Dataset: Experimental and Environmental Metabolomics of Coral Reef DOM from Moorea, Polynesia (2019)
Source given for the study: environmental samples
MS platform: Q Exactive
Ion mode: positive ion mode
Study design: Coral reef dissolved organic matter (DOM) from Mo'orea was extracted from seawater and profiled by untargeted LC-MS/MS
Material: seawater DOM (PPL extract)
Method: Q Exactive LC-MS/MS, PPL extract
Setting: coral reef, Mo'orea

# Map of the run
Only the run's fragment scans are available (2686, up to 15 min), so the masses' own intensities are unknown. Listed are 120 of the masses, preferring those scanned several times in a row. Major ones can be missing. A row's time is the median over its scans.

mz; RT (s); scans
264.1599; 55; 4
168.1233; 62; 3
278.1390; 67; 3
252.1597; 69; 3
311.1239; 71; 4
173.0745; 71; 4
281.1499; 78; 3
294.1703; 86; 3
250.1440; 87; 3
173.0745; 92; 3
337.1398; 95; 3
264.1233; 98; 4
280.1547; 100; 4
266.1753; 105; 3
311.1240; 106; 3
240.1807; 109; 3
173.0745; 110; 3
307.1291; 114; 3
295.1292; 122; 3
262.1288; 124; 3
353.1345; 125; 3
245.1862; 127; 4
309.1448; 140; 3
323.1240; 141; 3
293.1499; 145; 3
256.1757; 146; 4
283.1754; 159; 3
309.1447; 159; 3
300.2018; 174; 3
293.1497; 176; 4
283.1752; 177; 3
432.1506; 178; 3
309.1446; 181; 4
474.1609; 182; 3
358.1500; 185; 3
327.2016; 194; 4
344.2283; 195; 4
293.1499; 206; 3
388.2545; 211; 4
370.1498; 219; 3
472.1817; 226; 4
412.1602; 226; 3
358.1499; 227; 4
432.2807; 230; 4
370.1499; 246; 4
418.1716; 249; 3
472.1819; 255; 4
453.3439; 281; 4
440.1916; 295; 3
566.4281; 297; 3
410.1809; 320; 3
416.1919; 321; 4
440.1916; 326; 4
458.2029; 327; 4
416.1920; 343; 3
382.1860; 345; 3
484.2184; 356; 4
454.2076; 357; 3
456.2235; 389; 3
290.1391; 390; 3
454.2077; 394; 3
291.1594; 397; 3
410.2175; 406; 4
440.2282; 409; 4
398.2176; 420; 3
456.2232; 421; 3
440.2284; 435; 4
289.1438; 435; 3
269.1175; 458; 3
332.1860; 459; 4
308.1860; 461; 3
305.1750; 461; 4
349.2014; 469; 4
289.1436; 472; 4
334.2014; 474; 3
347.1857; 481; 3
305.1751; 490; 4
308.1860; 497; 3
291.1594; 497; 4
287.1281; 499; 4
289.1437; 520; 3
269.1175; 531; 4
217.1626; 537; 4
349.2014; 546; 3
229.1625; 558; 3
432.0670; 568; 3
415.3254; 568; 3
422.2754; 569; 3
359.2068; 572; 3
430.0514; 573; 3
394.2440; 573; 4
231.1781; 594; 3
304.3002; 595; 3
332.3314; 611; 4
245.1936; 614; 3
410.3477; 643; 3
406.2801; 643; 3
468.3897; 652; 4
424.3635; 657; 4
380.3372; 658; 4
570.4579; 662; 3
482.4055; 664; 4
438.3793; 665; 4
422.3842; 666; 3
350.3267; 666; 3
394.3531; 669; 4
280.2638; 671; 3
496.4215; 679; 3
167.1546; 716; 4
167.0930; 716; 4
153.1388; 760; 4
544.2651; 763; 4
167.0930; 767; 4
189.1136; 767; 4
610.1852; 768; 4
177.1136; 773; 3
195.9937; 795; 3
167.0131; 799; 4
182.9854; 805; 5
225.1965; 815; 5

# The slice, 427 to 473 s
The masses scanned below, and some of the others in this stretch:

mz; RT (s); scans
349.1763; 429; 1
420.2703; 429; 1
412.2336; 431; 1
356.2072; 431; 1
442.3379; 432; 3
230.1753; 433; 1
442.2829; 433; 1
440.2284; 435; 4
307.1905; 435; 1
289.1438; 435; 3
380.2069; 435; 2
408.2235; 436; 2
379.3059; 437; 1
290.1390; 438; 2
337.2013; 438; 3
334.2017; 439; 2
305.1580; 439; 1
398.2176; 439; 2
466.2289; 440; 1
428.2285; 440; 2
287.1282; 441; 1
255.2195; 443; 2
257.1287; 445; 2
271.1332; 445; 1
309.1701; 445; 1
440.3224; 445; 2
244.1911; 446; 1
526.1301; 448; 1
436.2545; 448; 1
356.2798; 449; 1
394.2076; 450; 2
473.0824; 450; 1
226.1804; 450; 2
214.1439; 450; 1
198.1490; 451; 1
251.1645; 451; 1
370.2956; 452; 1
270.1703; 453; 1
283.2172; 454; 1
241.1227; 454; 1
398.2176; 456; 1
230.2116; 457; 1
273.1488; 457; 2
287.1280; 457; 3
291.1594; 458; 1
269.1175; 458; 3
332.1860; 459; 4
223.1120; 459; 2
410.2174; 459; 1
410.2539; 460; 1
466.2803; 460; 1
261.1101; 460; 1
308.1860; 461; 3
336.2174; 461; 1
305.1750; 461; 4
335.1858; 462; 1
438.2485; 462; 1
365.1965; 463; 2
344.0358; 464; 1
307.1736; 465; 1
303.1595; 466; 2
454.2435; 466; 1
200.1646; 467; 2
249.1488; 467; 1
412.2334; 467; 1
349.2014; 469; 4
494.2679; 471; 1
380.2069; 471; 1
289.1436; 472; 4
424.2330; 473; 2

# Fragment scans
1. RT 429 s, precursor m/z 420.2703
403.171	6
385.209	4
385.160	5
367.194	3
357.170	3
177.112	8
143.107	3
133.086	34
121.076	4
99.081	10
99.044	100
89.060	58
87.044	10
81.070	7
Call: Small ions: 133.086 C6H13O3+, 99.081 C6H11O+, 99.044 C5H7O2+, 89.060 C4H9O2+, 87.044 C4H7O2+, 81.070 C6H9+. Often a marker: 133.086 (polyethylene glycol unit), 89.060 (polyethylene glycol unit); isomers are possible.

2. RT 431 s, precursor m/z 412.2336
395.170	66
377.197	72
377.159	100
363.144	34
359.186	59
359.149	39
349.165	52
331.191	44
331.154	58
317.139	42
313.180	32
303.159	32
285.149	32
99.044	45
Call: Ion C21H34NO7+, likely [M+NH4]+ of C21H30O7; structure open. (p = 0.96).
Fragment ions:
377.197: C21H29O6+
359.186: C21H27O5+
349.165: C19H25O6+
331.191: C20H27O4+
331.154: C19H23O5+
317.139: C18H21O5+
313.180: C20H25O3+
303.159: C18H23O4+
285.149: C18H21O3+
99.044: C5H7O2+

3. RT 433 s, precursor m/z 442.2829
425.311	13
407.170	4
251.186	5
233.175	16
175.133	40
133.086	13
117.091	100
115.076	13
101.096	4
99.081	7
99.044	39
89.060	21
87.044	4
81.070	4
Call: Small ions: 133.086 C6H13O3+, 117.091 C6H13O2+, 115.076 C6H11O2+, 99.081 C6H11O+, 99.044 C5H7O2+, 89.060 C4H9O2+. Often a marker: 89.060 (polyethylene glycol unit); isomers are possible.

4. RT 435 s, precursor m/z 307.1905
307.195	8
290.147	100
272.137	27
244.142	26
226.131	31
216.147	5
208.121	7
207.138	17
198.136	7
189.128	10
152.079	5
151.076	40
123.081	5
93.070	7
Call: Ion formula C18H27O4+; adduct and structure open. A better scan would help confirm this. Some main peaks are unassigned, so the spectrum may be mixed.

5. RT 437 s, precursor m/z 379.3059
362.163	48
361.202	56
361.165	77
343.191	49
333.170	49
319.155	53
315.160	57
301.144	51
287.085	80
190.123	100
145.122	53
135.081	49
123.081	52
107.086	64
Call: Ion formula probably C20H43O6+. The call may need more than this one scan.

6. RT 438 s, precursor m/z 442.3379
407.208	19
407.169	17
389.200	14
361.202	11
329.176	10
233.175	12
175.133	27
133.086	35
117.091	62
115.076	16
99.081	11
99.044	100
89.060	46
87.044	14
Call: Tentatively PPG (7), CC(O)COC(C)COC(C)COC(C)COC(C)COC(C)COC(C)CO or a related isomer (C21H44O8, [M+NH4]+). (p = 0.54).
Fragment ions:
233.175: C12H25O4+
175.133: C9H19O3+
133.086: C6H13O3+
117.091: C6H13O2+
115.076: C6H11O2+
99.081: C6H11O+
99.044: C5H7O2+
89.060: C4H9O2+
87.044: C4H7O2+

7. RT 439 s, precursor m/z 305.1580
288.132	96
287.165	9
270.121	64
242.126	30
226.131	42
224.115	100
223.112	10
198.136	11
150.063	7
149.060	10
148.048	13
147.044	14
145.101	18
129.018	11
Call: Ion formula probably C17H22NO4+. What was isolated is the M+1 isotope of that ion.

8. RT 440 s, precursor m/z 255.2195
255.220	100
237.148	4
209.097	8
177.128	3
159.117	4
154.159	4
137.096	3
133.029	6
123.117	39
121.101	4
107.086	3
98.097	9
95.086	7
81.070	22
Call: Small ions: 154.159 C10H20N+, 98.097 C6H12N+.

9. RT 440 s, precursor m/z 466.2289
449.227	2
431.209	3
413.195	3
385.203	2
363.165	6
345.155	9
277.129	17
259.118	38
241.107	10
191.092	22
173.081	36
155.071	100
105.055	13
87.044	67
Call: Likely CC(O)CC(=O)OC(C)CC(=O)OC(C)CC(=O)OC(C)CC(=O)OC(C)CC(=O)O (C20H32O11, [M+NH4]+). (p = 0.74). Likely class: Carboxylic acids and derivatives.
Fragment ions:
363.165: C16H27O9+
345.155: C16H25O8+
277.129: C12H21O7+
259.118: C12H19O6+
241.107: C12H17O5+
191.092: C8H15O5+
173.081: C8H13O4+
155.071: C8H11O3+
105.055: C4H9O3+
87.044: C4H7O2+
Possible structures for C20H32O11 [M+NH4]+ (probability):
CC(O)CC(=O)OC(C)CC(=O)OC(C)CC(=O)OC(C)CC(=O)OC(C)CC(=O)O: 74%
other: 26%

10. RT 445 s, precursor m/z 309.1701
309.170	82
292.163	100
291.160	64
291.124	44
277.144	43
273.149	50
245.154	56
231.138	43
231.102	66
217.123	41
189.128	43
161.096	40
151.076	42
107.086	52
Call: Ion formula C17H25O5+; adduct and structure open. (p = 1.00).
Fragment ions:
309.170: precursor
291.160: C17H23O4+
277.144: C16H21O4+
273.149: C17H21O3+
245.154: C16H21O2+
231.138: C15H19O2+
231.102: C14H15O3+
217.123: C14H17O2+
189.128: C13H17O+
161.096: C11H13O+
151.076: C9H11O2+
107.086: C8H11+

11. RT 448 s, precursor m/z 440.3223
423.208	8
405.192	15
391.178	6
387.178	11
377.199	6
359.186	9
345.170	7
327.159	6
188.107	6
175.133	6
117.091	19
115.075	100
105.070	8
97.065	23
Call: Ion C21H46NO8+, likely [M+NH4]+ of C21H42O8; structure open. (p = 0.92). Likely class: Organooxygen compounds. A better scan would help confirm this.
Fragment ions:
188.107: C12H14NO+
175.133: C9H19O3+
117.091: C6H13O2+
115.075: C6H11O2+
105.070: C8H9+
97.065: C6H9O+
Possible structures for C21H42O8 [M+NH4]+ (probability):
CC(O)COC(C)COC(C)COC(C)COC(C)COC(C)COCC1CO1 (in silico): 11%
other: 89%

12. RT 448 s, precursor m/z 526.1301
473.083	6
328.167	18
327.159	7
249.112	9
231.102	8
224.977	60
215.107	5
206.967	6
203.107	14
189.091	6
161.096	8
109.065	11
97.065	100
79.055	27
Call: Small ions: 109.065 C7H9O+, 97.065 C6H9O+, 79.055 C6H7+.

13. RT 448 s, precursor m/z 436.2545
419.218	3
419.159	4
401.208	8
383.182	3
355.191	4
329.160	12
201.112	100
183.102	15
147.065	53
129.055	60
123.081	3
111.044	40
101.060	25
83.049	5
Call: Tentatively (AA-BD)2 linear, O=C(O)CCCCC(=O)OCCCCOC(=O)CCCCC(=O)OCCCCO (C20H34O9, [M+NH4]+). (p = 0.61). Likely class: Hydroxy acids and derivatives.
Fragment ions:
201.112: C10H17O4+
183.102: C10H15O3+
147.065: C6H11O4+
129.055: C6H9O3+
111.044: C6H7O2+
101.060: C5H9O2+
83.049: C5H7O+
Possible structures for C20H34O9 [M+NH4]+ (probability):
(AA-BD)2 linear, O=C(O)CCCCC(=O)OCCCCOC(=O)CCCCC(=O)OCCCCO: 61%
other: 39%

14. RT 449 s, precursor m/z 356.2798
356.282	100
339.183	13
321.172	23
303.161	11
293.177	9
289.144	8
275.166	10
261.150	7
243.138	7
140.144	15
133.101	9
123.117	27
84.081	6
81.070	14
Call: Small ions: 140.144 C9H18N+, 133.101 C10H13+, 123.117 C9H15+, 84.081 C5H10N+, 81.070 C6H9+. Often a marker: 84.081 (lysine or pipecolate immonium); isomers are possible.

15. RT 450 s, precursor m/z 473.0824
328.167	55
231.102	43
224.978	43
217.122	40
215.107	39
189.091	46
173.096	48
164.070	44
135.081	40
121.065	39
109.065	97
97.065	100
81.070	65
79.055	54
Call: Ion C21H29Cl3KO3+, likely [M+K]+ of C21H29Cl3O3; structure open. (p = 0.77).
Fragment ions:
217.122: C14H17O2+
215.107: C14H15O2+
189.091: C12H13O2+
173.096: C12H13O+
135.081: C9H11O+
121.065: C8H9O+
109.065: C7H9O+
97.065: C6H9O+
81.070: C6H9+
79.055: C6H7+
Possible structures for C21H29Cl3O3 [M+K]+ (probability):
Cloxotestosterone, CC12CCC(=O)C=C1CCC1C2CCC2(C)C(OC(O)C(Cl)(Cl)Cl)CCC12: 46%
other: 54%

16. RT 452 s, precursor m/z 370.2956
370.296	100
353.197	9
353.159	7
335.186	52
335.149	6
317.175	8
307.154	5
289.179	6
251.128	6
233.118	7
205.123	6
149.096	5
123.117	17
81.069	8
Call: Ion formula probably C21H40NO4+.

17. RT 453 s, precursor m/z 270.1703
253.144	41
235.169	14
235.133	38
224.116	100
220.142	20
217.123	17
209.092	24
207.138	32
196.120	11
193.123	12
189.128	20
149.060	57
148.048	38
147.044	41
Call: Ion C14H24NO4+, likely [M+NH4]+ of C14H20O4; structure open.

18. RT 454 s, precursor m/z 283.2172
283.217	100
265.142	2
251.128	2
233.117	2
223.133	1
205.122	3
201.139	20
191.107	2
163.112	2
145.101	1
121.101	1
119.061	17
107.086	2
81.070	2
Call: Ion C19H27N2+, likely [M+H]+ of C19H26N2; structure open. (p = 0.86).
Fragment ions:
283.217: precursor
201.139: C13H17N2+
145.101: C11H13+
121.101: C9H13+
119.061: C7H7N2+
107.086: C8H11+
81.070: C6H9+

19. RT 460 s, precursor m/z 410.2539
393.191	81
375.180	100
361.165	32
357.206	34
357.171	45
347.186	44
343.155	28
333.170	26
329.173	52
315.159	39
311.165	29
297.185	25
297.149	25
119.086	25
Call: Ion C22H36NO6+, likely [M+NH4]+ of C22H32O6; structure open. (p = 0.90).
Fragment ions:
357.206: C22H29O4+
347.186: C20H27O5+
333.170: C19H25O5+
315.159: C19H23O4+
311.165: C20H23O3+
297.185: C20H25O2+
297.149: C19H21O3+
119.086: C9H11+

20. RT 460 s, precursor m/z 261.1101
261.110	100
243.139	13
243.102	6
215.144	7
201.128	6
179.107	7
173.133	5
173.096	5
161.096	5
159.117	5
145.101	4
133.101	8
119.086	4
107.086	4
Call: Ion C13H18NaO4+, likely [M+Na]+ of C13H18O4; structure open. (p = 0.89).
Fragment ions:
261.110: precursor
179.107: C11H15O2+
173.096: C12H13O+
161.096: C11H13O+
159.117: C12H15+
145.101: C11H13+
133.101: C10H13+
119.086: C9H11+
107.086: C8H11+

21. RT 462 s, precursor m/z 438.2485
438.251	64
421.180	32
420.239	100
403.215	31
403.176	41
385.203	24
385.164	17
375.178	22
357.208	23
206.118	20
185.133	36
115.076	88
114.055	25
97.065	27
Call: Ion formula probably C23H36NO7+. (p = 0.80).
Fragment ions:
438.251: precursor
420.239: C23H34NO6+
357.208: C22H29O4+
206.118: C12H16NO2+
185.133: C14H17+
115.076: C6H11O2+
114.055: C5H8NO2+
97.065: C6H9O+

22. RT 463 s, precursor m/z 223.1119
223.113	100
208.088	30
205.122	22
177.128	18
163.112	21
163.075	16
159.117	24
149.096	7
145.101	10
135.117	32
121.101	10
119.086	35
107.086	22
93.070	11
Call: Ion formula C16H15O+; adduct and structure open.

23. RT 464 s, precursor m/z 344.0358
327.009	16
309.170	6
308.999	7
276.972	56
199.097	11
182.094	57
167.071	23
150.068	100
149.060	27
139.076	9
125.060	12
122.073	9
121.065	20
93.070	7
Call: Losses from the precursor: NH3 to 327.009. Small ions: 125.060 C7H9O2+, 121.065 C8H9O+, 93.070 C7H9+. Tentative formulas, best first: C14H15ClNO5S+ 0.33.

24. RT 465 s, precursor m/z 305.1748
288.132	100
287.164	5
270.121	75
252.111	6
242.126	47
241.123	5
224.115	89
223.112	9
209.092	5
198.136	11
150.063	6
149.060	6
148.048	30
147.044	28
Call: Ion formula C18H25O4+; adduct and structure open. A better scan would help confirm this. Some main peaks are unassigned, so the spectrum may be mixed.

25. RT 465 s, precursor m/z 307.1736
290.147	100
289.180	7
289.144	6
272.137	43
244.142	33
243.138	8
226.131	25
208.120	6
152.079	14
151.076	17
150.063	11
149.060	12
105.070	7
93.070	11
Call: Losses from the precursor: NH3 to 290.147, H2O + NH3 to 272.137. Small ions: 105.070 C8H9+, 93.070 C7H9+. Tentative formulas, best first: C13H24N4NaO3+ 0.36.

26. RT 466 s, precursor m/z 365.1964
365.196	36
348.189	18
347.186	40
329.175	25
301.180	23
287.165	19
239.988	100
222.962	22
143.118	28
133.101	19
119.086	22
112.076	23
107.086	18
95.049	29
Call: Ion C20H29O6+, likely [M+H]+ of C20H28O6; structure open. (p = 0.91).
Fragment ions:
365.196: precursor
347.186: C20H27O5+
329.175: C20H25O4+
301.180: C19H25O3+
287.165: C18H23O3+
133.101: C10H13+
119.086: C9H11+
107.086: C8H11+
95.049: C6H7O+

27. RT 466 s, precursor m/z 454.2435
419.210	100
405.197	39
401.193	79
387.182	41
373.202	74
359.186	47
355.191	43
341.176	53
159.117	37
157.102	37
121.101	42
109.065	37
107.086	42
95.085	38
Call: Ion C23H36NO8+, likely [M+NH4]+ of C23H32O8; structure open. (p = 0.95).
Fragment ions:
387.182: C22H27O6+
373.202: C22H29O5+
359.186: C21H27O5+
355.191: C22H27O4+
341.176: C21H25O4+
159.117: C12H15+
157.102: C12H13+
121.101: C9H13+
109.065: C7H9O+
107.086: C8H11+
95.085: C7H11+

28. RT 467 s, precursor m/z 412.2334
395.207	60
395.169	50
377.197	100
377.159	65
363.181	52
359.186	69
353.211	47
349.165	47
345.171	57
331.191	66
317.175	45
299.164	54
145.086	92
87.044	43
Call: Ion C21H34NO7+, likely [M+NH4]+ of C21H30O7; structure open. A better scan would help confirm this. (p = 0.89).
Fragment ions:
395.207: C21H31O7+
377.197: C21H29O6+
363.181: C20H27O6+
359.186: C21H27O5+
349.165: C19H25O6+
345.171: C20H25O5+
331.191: C20H27O4+
317.175: C19H25O4+
299.164: C19H23O3+
145.086: C7H13O3+
87.044: C4H7O2+

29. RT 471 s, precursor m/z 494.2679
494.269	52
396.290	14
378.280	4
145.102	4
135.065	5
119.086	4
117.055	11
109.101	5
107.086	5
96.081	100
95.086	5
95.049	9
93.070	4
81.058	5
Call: Losses from the precursor: H3PO4 to 396.290. Small ions: 135.065 C5H11O4+, 117.055 C5H9O3+, 96.081 C6H10N+, 95.049 C6H7O+. Tentative formulas, best first: C26H41NO6P+ 0.20.

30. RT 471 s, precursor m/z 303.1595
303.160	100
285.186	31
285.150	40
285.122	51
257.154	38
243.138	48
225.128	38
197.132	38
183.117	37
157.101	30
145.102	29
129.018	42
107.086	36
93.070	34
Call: Ion formula C18H23O4+; adduct and structure open. (p = 1.00).
Fragment ions:
303.160: precursor
285.150: C18H21O3+
257.154: C17H21O2+
243.138: C16H19O2+
225.128: C16H17O+
197.132: C15H17+
183.117: C14H15+
157.101: C12H13+
145.102: C11H13+
129.018: C5H5O4+
107.086: C8H11+
93.070: C7H9+

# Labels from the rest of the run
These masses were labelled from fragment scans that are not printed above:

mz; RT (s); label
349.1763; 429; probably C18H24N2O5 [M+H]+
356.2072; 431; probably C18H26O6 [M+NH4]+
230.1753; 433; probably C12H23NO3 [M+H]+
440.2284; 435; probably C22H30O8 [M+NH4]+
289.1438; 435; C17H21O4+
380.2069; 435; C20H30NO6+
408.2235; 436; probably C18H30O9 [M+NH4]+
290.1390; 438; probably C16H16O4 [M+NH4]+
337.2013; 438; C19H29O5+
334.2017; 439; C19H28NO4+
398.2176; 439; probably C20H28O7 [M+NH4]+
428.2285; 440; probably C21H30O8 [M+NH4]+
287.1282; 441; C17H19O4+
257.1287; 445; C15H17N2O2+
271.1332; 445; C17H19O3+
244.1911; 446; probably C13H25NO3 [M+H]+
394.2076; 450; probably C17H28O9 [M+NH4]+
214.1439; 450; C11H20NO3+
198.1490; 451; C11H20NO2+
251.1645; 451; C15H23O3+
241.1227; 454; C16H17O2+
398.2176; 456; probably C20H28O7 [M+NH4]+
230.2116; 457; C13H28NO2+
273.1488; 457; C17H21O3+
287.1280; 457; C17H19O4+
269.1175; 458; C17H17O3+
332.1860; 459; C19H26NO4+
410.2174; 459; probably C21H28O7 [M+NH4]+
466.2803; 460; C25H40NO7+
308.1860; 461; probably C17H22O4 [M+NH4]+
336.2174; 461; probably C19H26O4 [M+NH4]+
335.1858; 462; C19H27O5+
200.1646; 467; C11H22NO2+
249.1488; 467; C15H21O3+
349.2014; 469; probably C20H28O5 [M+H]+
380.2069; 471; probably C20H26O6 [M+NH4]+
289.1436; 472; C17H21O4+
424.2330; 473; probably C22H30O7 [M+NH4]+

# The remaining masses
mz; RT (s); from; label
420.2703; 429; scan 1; unknown
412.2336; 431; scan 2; probably C21H30O7 [M+NH4]+
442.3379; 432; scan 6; tentatively PPG (7) or an isomer, C21H44O8 [M+NH4]+, usually a lab contaminant
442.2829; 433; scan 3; unknown
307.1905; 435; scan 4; probably C18H27O4+ (the spectrum may be mixed)
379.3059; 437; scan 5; tentatively C20H43O6+
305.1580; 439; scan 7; perhaps an isotope peak of C17H22NO4+
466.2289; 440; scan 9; likely CC(O)CC(=O)OC(C)CC(=O)OC(C)CC(=O)OC(C)CC(=O)OC(C)CC(=O)O, C20H32O11 [M+NH4]+
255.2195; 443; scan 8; unknown
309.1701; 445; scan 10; C17H25O5+
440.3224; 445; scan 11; probably C21H42O8 [M+NH4]+
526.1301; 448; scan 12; unknown
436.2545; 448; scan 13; tentatively (AA-BD)2 linear, C20H34O9 [M+NH4]+, usually a lab contaminant
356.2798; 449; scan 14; unknown
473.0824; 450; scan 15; probably C21H29Cl3O3 [M+K]+
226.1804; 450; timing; probably [M+H-H2O]+ of the molecule that gives 244.1911 (C13H25NO3)
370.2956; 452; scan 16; tentatively C21H40NO4+
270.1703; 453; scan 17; probably C14H20O4 [M+NH4]+
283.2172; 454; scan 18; probably C19H26N2 [M+H]+
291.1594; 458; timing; probably [M+H]+ of the molecule that gives 308.1860 (C17H22O4)
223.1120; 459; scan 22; probably C16H15O+
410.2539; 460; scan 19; probably C22H32O6 [M+NH4]+
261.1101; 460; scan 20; probably C13H18O4 [M+Na]+
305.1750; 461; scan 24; probably C18H25O4+ (the spectrum may be mixed)
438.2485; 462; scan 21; tentatively C23H36NO7+
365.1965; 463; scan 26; probably C20H28O6 [M+H]+
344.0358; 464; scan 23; unknown
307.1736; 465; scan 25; unknown
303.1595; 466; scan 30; C18H23O4+
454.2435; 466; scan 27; probably C23H32O8 [M+NH4]+
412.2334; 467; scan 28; probably C21H30O7 [M+NH4]+
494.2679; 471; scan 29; unknown

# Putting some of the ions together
- At 446 s, 2 masses probably come from one molecule, C13H25NO3: 244.1911 [M+H]+ and 226.1804 [M+H-H2O]+.
- At 461 s, 2 masses probably come from one molecule, C17H22O4: 308.1860 [M+NH4]+ and 291.1594 [M+H]+.